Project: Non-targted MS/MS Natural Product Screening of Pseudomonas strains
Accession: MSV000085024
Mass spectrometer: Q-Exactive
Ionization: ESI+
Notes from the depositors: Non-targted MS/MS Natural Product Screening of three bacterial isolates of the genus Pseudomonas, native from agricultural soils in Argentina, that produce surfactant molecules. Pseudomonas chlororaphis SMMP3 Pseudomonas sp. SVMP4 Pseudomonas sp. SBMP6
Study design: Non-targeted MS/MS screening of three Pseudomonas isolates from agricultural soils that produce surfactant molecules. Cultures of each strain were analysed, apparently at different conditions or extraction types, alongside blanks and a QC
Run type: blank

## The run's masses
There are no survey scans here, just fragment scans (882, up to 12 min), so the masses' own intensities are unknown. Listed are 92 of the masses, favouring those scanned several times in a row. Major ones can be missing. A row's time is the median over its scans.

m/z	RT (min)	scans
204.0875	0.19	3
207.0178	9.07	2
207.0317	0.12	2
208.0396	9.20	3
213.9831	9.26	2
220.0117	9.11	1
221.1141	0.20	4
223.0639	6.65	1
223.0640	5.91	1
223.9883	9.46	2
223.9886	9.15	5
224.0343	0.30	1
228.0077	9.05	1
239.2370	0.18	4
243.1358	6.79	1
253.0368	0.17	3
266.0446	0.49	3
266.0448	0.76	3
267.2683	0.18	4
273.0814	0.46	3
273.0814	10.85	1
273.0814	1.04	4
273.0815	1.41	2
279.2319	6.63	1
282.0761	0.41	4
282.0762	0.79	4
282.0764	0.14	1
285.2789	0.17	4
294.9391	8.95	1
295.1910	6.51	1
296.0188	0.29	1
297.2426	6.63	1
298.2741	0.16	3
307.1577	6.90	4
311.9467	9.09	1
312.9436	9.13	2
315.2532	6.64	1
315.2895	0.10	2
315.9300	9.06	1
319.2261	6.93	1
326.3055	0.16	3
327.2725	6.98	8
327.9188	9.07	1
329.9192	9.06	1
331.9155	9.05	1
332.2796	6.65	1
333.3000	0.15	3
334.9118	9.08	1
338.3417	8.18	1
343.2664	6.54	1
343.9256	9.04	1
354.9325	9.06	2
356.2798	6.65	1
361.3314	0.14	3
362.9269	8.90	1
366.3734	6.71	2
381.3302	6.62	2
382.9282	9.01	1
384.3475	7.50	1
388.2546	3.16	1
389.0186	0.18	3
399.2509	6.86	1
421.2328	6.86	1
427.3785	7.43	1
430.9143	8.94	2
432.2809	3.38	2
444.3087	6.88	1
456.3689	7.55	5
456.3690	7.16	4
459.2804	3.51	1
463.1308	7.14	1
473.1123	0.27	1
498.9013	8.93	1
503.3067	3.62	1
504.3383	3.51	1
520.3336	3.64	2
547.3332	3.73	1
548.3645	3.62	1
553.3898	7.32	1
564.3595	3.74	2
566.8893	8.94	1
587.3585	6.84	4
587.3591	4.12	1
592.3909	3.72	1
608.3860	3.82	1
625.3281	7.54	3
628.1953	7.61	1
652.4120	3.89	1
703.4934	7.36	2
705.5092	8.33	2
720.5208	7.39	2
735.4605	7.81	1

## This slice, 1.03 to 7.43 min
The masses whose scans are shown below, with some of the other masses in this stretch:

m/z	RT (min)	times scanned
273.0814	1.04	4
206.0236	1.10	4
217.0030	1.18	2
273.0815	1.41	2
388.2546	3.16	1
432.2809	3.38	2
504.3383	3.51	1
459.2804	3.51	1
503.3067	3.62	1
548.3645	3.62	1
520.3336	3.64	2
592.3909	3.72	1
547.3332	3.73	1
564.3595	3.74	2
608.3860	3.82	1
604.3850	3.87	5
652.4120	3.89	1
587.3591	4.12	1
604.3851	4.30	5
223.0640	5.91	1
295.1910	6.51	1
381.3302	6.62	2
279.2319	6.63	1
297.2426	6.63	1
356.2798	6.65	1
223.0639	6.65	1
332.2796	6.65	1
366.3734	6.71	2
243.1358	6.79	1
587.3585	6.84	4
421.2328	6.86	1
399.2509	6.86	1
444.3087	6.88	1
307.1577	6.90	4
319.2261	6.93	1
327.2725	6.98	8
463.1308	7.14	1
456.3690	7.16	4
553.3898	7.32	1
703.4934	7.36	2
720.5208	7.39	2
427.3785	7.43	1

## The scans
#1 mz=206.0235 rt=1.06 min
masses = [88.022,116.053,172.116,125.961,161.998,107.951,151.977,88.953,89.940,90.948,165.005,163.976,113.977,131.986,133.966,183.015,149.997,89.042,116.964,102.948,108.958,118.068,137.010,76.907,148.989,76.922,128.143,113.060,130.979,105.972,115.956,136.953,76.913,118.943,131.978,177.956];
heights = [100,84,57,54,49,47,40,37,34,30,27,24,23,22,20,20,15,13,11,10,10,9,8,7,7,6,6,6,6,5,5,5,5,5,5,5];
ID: Reads as iron adduct ion (FeC6H14O4+).

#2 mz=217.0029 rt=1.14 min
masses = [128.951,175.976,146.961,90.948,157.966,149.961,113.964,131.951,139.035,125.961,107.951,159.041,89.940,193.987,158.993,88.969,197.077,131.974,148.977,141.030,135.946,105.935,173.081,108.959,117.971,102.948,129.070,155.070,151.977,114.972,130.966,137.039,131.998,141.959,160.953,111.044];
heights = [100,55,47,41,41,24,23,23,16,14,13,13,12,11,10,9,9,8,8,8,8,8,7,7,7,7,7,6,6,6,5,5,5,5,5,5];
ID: Likely inorganic or metal-containing ion.

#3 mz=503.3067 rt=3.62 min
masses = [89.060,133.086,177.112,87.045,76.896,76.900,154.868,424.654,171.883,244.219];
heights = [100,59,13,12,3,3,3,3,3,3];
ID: [M+H]+ of C22H46O12: undecaethylene glycol, OCCOCCOCCOCCOCCOCCOCCOCCOCCOCCOCCO.
Possible structures for C22H46O12 [M+H]+ (probability): 94% undecaethylene glycol, OCCOCCOCCOCCOCCOCCOCCOCCOCCOCCOCCO | 6% other
Peak assignments: 87.045 C4H7O2+ | 89.060 C4H9O2+ | 133.086 C6H13O3+ | 177.112 C8H17O4+

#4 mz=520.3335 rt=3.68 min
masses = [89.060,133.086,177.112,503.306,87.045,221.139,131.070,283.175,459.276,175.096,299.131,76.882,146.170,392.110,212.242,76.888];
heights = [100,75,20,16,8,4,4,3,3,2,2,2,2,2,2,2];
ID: Elutes with scan 3, and together they fit one molecule, C22H46O12, as [M+H]+ there and [M+NH4]+ here. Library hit: undecaethylene glycol; C22H46O12; [M+NH4]+; OCCOCCOCCOCCOCCOCCOCCOCCOCCOCCOCCO.
Peak assignments: 87.045 C4H7O2+ | 89.060 C4H9O2+ | 131.070 C6H11O3+ | 133.086 C6H13O3+ | 175.096 C8H15O4+ | 177.112 C8H17O4+ | 221.139 C10H21O5+ | 503.306 C22H47O12+

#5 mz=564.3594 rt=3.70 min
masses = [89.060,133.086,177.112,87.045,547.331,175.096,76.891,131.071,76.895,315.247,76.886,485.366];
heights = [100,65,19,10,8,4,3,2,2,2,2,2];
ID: Level 2: dodecaethylene glycol | C24H50O13 | [M+NH4]+ | C(COCCOCCOCCOCCOCCOCCOCCOCCOCCO)OCCOCCO.
Peak assignments: 87.045 C4H7O2+ | 89.060 C4H9O2+ | 131.071 C6H11O3+ | 133.086 C6H13O3+ | 177.112 C8H17O4+ | 547.331 C24H51O13+

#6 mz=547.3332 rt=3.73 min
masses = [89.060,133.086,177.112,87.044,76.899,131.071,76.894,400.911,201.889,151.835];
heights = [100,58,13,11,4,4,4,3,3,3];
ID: Elutes with scan 5, and together they fit one molecule, C24H50O13, as [M+NH4]+ there and [M+H]+ here. [M+H]+ of C24H50O13, probably dodecaethylene glycol, OCCOCCOCCOCCOCCOCCOCCOCCOCCOCCOCCOCCO. Likely class: Organooxygen compounds.
Possible structures for C24H50O13 [M+H]+ (probability): 84% dodecaethylene glycol, OCCOCCOCCOCCOCCOCCOCCOCCOCCOCCOCCOCCO | 16% other
Peak assignments: 87.044 C4H7O2+ | 89.060 C4H9O2+ | 131.071 C6H11O3+ | 133.086 C6H13O3+ | 177.112 C8H17O4+

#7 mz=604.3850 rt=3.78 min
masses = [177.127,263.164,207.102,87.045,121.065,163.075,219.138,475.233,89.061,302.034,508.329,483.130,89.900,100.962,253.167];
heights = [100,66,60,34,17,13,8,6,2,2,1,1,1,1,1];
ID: Cc1cc(CCC(=O)OCCOCCOCCOC(=O)CCc2cc(C)c(O)c(C(C)(C)C)c2)cc(C(C)(C)C)c1O or a close isomer (C34H50O8, [M+NH4]+).
Possible structures for C34H50O8 [M+NH4]+ (probability): 42% Cc1cc(CCC(=O)OCCOCCOCCOC(=O)CCc2cc(C)c(O)c(C(C)(C)C)c2)cc(C(C)(C)C)c1O | 58% other
Peak assignments: 87.045 C4H7O2+ | 121.065 C8H9O+ | 163.075 C10H11O2+ | 177.127 C12H17O+ | 207.102 C12H15O3+ | 219.138 C14H19O2+ | 263.164 C16H23O3+ | 475.233 C26H35O8+

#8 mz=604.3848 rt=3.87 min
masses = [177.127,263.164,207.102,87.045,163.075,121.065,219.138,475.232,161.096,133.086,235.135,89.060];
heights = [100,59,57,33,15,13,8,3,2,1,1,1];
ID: Cc1cc(CCC(=O)OCCOCCOCCOC(=O)CCc2cc(C)c(O)c(C(C)(C)C)c2)cc(C(C)(C)C)c1O or a close isomer (C34H50O8, [M+NH4]+).
Possible structures for C34H50O8 [M+NH4]+ (probability): 42% Cc1cc(CCC(=O)OCCOCCOCCOC(=O)CCc2cc(C)c(O)c(C(C)(C)C)c2)cc(C(C)(C)C)c1O | 58% other
Peak assignments: 87.045 C4H7O2+ | 121.065 C8H9O+ | 163.075 C10H11O2+ | 177.127 C12H17O+ | 207.102 C12H15O3+ | 219.138 C14H19O2+ | 263.164 C16H23O3+

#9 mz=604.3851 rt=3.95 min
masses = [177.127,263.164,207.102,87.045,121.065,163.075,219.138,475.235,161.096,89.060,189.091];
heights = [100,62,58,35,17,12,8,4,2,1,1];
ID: Cc1cc(CCC(=O)OCCOCCOCCOC(=O)CCc2cc(C)c(O)c(C(C)(C)C)c2)cc(C(C)(C)C)c1O or a close isomer (C34H50O8, [M+NH4]+).
Possible structures for C34H50O8 [M+NH4]+ (probability): 42% Cc1cc(CCC(=O)OCCOCCOCCOC(=O)CCc2cc(C)c(O)c(C(C)(C)C)c2)cc(C(C)(C)C)c1O | 58% other
Peak assignments: 87.045 C4H7O2+ | 121.065 C8H9O+ | 163.075 C10H11O2+ | 177.127 C12H17O+ | 207.102 C12H15O3+ | 219.138 C14H19O2+ | 263.164 C16H23O3+

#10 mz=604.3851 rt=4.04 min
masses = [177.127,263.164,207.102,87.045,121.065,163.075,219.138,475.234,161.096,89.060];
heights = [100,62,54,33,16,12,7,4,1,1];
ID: Cc1cc(CCC(=O)OCCOCCOCCOC(=O)CCc2cc(C)c(O)c(C(C)(C)C)c2)cc(C(C)(C)C)c1O or a close isomer (C34H50O8, [M+NH4]+).
Possible structures for C34H50O8 [M+NH4]+ (probability): 42% Cc1cc(CCC(=O)OCCOCCOCCOC(=O)CCc2cc(C)c(O)c(C(C)(C)C)c2)cc(C(C)(C)C)c1O | 58% other
Peak assignments: 87.045 C4H7O2+ | 121.065 C8H9O+ | 163.075 C10H11O2+ | 177.127 C12H17O+ | 207.102 C12H15O3+ | 219.138 C14H19O2+ | 263.164 C16H23O3+

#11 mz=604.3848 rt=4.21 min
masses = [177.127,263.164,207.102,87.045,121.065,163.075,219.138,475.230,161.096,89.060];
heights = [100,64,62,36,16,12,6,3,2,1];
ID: Cc1cc(CCC(=O)OCCOCCOCCOC(=O)CCc2cc(C)c(O)c(C(C)(C)C)c2)cc(C(C)(C)C)c1O or a close isomer (C34H50O8, [M+NH4]+).
Possible structures for C34H50O8 [M+NH4]+ (probability): 42% Cc1cc(CCC(=O)OCCOCCOCCOC(=O)CCc2cc(C)c(O)c(C(C)(C)C)c2)cc(C(C)(C)C)c1O | 58% other
Peak assignments: 87.045 C4H7O2+ | 121.065 C8H9O+ | 163.075 C10H11O2+ | 177.127 C12H17O+ | 207.102 C12H15O3+ | 219.138 C14H19O2+ | 263.164 C16H23O3+

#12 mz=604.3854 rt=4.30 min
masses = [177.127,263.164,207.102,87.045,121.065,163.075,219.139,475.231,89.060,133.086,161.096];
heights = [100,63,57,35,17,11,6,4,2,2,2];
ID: Cc1cc(CCC(=O)OCCOCCOCCOC(=O)CCc2cc(C)c(O)c(C(C)(C)C)c2)cc(C(C)(C)C)c1O or a close isomer (C34H50O8, [M+NH4]+).
Possible structures for C34H50O8 [M+NH4]+ (probability): 42% Cc1cc(CCC(=O)OCCOCCOCCOC(=O)CCc2cc(C)c(O)c(C(C)(C)C)c2)cc(C(C)(C)C)c1O | 58% other
Peak assignments: 87.045 C4H7O2+ | 121.065 C8H9O+ | 163.075 C10H11O2+ | 177.127 C12H17O+ | 207.102 C12H15O3+ | 219.139 C14H19O2+ | 263.164 C16H23O3+

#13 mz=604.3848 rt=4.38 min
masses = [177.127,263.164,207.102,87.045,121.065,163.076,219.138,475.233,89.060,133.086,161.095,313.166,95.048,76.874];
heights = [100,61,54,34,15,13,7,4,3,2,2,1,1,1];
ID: Cc1cc(CCC(=O)OCCOCCOCCOC(=O)CCc2cc(C)c(O)c(C(C)(C)C)c2)cc(C(C)(C)C)c1O or a close isomer (C34H50O8, [M+NH4]+).
Possible structures for C34H50O8 [M+NH4]+ (probability): 42% Cc1cc(CCC(=O)OCCOCCOCCOC(=O)CCc2cc(C)c(O)c(C(C)(C)C)c2)cc(C(C)(C)C)c1O | 58% other
Peak assignments: 87.045 C4H7O2+ | 121.065 C8H9O+ | 163.076 C10H11O2+ | 177.127 C12H17O+ | 207.102 C12H15O3+ | 219.138 C14H19O2+ | 263.164 C16H23O3+

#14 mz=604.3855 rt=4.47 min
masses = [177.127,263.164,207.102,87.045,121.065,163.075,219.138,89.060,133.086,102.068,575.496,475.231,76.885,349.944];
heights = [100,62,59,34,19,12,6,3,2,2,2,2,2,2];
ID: Cc1cc(CCC(=O)OCCOCCOCCOC(=O)CCc2cc(C)c(O)c(C(C)(C)C)c2)cc(C(C)(C)C)c1O or a close isomer (C34H50O8, [M+NH4]+).
Possible structures for C34H50O8 [M+NH4]+ (probability): 42% Cc1cc(CCC(=O)OCCOCCOCCOC(=O)CCc2cc(C)c(O)c(C(C)(C)C)c2)cc(C(C)(C)C)c1O | 58% other
Peak assignments: 87.045 C4H7O2+ | 121.065 C8H9O+ | 163.075 C10H11O2+ | 177.127 C12H17O+ | 207.102 C12H15O3+ | 219.138 C14H19O2+ | 263.164 C16H23O3+

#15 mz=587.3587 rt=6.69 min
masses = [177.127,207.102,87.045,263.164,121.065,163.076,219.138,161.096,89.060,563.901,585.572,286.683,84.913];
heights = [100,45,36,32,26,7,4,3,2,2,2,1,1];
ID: Level 2: C34H50O8 | [M+H]+ | Cc1cc(CCC(=O)OCCOCCOCCOC(=O)CCc2cc(C)c(O)c(C(C)(C)C)c2)cc(C(C)(C)C)c1O.
Peak assignments: 87.045 C4H7O2+ | 121.065 C8H9O+ | 163.076 C10H11O2+ | 177.127 C12H17O+ | 207.102 C12H15O3+ | 219.138 C14H19O2+ | 263.164 C16H23O3+

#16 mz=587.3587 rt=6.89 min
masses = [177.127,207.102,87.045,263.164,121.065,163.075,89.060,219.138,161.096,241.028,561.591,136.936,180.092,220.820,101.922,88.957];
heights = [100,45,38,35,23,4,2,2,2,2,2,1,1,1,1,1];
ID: [M+H]+ of C34H50O8; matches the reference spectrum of Cc1cc(CCC(=O)OCCOCCOCCOC(=O)CCc2cc(C)c(O)c(C(C)(C)C)c2)cc(C(C)(C)C)c1O.
Peak assignments: 87.045 C4H7O2+ | 121.065 C8H9O+ | 163.075 C10H11O2+ | 177.127 C12H17O+ | 207.102 C12H15O3+ | 219.138 C14H19O2+ | 263.164 C16H23O3+

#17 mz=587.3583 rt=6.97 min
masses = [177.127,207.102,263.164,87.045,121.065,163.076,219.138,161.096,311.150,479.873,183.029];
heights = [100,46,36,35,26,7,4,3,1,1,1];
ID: C34H50O8, [M+H]+, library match (level 2). SMILES c1c(CCC(=O)OCCOCCOCCOC(=O)CCc2cc(C)c(O)c(C(C)(C)C)c2)cc(C(C)(C)C)c(O)c1C.
Peak assignments: 87.045 C4H7O2+ | 121.065 C8H9O+ | 163.076 C10H11O2+ | 177.127 C12H17O+ | 207.102 C12H15O3+ | 219.138 C14H19O2+ | 263.164 C16H23O3+

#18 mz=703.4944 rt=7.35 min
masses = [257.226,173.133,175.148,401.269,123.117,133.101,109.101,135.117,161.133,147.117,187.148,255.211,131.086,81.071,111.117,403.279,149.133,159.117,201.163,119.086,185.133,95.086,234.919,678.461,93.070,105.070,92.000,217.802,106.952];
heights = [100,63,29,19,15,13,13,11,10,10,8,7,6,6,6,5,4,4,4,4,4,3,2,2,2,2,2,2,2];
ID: The ion is C45H67O6+. Another ion of the same compound would help confirm this.
Peak assignments: 81.071 C6H9+ | 109.101 C8H13+ | 111.117 C8H15+ | 123.117 C9H15+ | 131.086 C10H11+ | 133.101 C10H13+ | 135.117 C10H15+ | 147.117 C11H15+ | 149.133 C11H17+ | 159.117 C12H15+ | 161.133 C12H17+ | 173.133 C13H17+ | 175.148 C13H19+ | 187.148 C14H19+ | 255.211 C19H27+ | 257.226 C19H29+ | 401.269 C25H37O4+

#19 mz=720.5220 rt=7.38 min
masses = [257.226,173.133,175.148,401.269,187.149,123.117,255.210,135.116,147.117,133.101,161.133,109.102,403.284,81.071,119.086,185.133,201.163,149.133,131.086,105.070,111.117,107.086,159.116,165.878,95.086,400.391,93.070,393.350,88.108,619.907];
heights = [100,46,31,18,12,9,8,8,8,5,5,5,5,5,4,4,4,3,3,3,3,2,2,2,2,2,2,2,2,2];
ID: Ion C45H70NO6+, likely [M+NH4]+ of C45H66O6; structure open. Likely class: Prenol lipids.
Peak assignments: 81.071 C6H9+ | 109.102 C8H13+ | 123.117 C9H15+ | 133.101 C10H13+ | 135.116 C10H15+ | 147.117 C11H15+ | 161.133 C12H17+ | 173.133 C13H17+ | 175.148 C13H19+ | 187.149 C14H19+ | 255.210 C19H27+ | 257.226 C19H29+ | 401.269 C25H37O4+ | 403.284 C25H39O4+

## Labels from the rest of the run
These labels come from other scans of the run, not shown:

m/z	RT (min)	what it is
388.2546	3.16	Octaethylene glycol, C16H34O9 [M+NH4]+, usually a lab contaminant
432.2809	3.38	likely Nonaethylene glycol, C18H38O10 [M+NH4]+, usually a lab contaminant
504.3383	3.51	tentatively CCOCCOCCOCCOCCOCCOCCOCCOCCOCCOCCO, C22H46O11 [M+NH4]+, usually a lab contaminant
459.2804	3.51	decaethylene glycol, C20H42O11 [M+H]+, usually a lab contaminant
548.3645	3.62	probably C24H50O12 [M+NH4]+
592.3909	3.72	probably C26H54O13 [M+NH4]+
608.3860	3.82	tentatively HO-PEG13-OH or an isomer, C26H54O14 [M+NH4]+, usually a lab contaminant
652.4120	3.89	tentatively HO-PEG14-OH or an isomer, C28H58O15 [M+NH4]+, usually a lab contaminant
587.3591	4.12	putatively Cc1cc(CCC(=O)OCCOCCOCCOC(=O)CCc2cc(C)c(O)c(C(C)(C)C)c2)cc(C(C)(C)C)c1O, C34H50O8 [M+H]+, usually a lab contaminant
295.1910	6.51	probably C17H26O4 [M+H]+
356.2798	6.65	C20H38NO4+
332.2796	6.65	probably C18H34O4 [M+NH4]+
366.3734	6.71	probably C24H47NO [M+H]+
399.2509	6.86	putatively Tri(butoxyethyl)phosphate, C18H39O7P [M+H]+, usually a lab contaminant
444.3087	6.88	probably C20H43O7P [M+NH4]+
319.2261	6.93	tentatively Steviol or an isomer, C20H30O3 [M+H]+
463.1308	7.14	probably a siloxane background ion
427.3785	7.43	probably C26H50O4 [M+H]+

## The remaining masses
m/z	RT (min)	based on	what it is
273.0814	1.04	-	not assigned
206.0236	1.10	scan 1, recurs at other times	probably an iron adduct ion (perhaps background, or a peak's tail)
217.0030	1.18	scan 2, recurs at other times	probably an inorganic or metal-containing ion (perhaps background, or a peak's tail)
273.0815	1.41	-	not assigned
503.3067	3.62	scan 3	undecaethylene glycol, C22H46O12 [M+H]+, usually a lab contaminant
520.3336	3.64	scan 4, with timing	probably [M+NH4]+ of the molecule that gives 503.3067 (undecaethylene glycol), usually a lab contaminant
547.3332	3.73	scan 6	likely dodecaethylene glycol, C24H50O13 [M+H]+, usually a lab contaminant
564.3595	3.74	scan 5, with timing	probably [M+NH4]+ of the molecule that gives 547.3332 (likely dodecaethylene glycol), usually a lab contaminant
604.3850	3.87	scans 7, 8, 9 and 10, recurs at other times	Cc1cc(CCC(=O)OCCOCCOCCOC(=O)CCc2cc(C)c(O)c(C(C)(C)C)c2)cc(C(C)(C)C)c1O or an isomer, C34H50O8 [M+NH4]+, usually a lab contaminant (perhaps background, or a peak's tail)
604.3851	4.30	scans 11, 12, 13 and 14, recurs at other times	Cc1cc(CCC(=O)OCCOCCOCCOC(=O)CCc2cc(C)c(O)c(C(C)(C)C)c2)cc(C(C)(C)C)c1O or an isomer, C34H50O8 [M+NH4]+, usually a lab contaminant (perhaps background, or a peak's tail)
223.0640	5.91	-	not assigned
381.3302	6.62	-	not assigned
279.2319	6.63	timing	probably [M+H-2H2O]+ of the molecule that gives 332.2796 (C18H34O4)
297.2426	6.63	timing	probably [M+H-H2O]+ of the molecule that gives 332.2796 (C18H34O4)
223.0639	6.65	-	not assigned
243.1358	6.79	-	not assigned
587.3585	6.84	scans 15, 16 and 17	putatively Cc1cc(CCC(=O)OCCOCCOCCOC(=O)CCc2cc(C)c(O)c(C(C)(C)C)c2)cc(C(C)(C)C)c1O, C34H50O8 [M+H]+, usually a lab contaminant
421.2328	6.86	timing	probably [M+Na]+ of the molecule that gives 399.2509 (putatively Tri(butoxyethyl)phosphate), usually a lab contaminant
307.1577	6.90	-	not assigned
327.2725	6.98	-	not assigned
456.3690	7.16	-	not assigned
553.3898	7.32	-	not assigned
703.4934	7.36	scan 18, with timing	probably [M+H]+ of the molecule that gives 720.5208 (C45H66O6)
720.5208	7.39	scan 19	probably C45H66O6 [M+NH4]+

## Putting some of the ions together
- At 3.62 min, 2 masses probably come from one molecule, undecaethylene glycol (C22H46O12), usually a lab contaminant: 503.3067 [M+H]+ and 520.3336 [M+NH4]+.
- At 3.73 min, 2 masses probably come from one molecule, likely dodecaethylene glycol (C24H50O13), usually a lab contaminant: 547.3332 [M+H]+ and 564.3595 [M+NH4]+.
- At 6.65 min, 3 masses probably come from one molecule, C18H34O4: 332.2796 [M+NH4]+, 297.2426 [M+H-H2O]+ and 279.2319 [M+H-2H2O]+.
- At 6.86 min, 2 masses probably come from one molecule, putatively Tri(butoxyethyl)phosphate (C18H39O7P), usually a lab contaminant: 399.2509 [M+H]+ and 421.2328 [M+Na]+.
- At 7.39 min, 2 masses probably come from one molecule, C45H66O6: 720.5208 [M+NH4]+ and 703.4934 [M+H]+.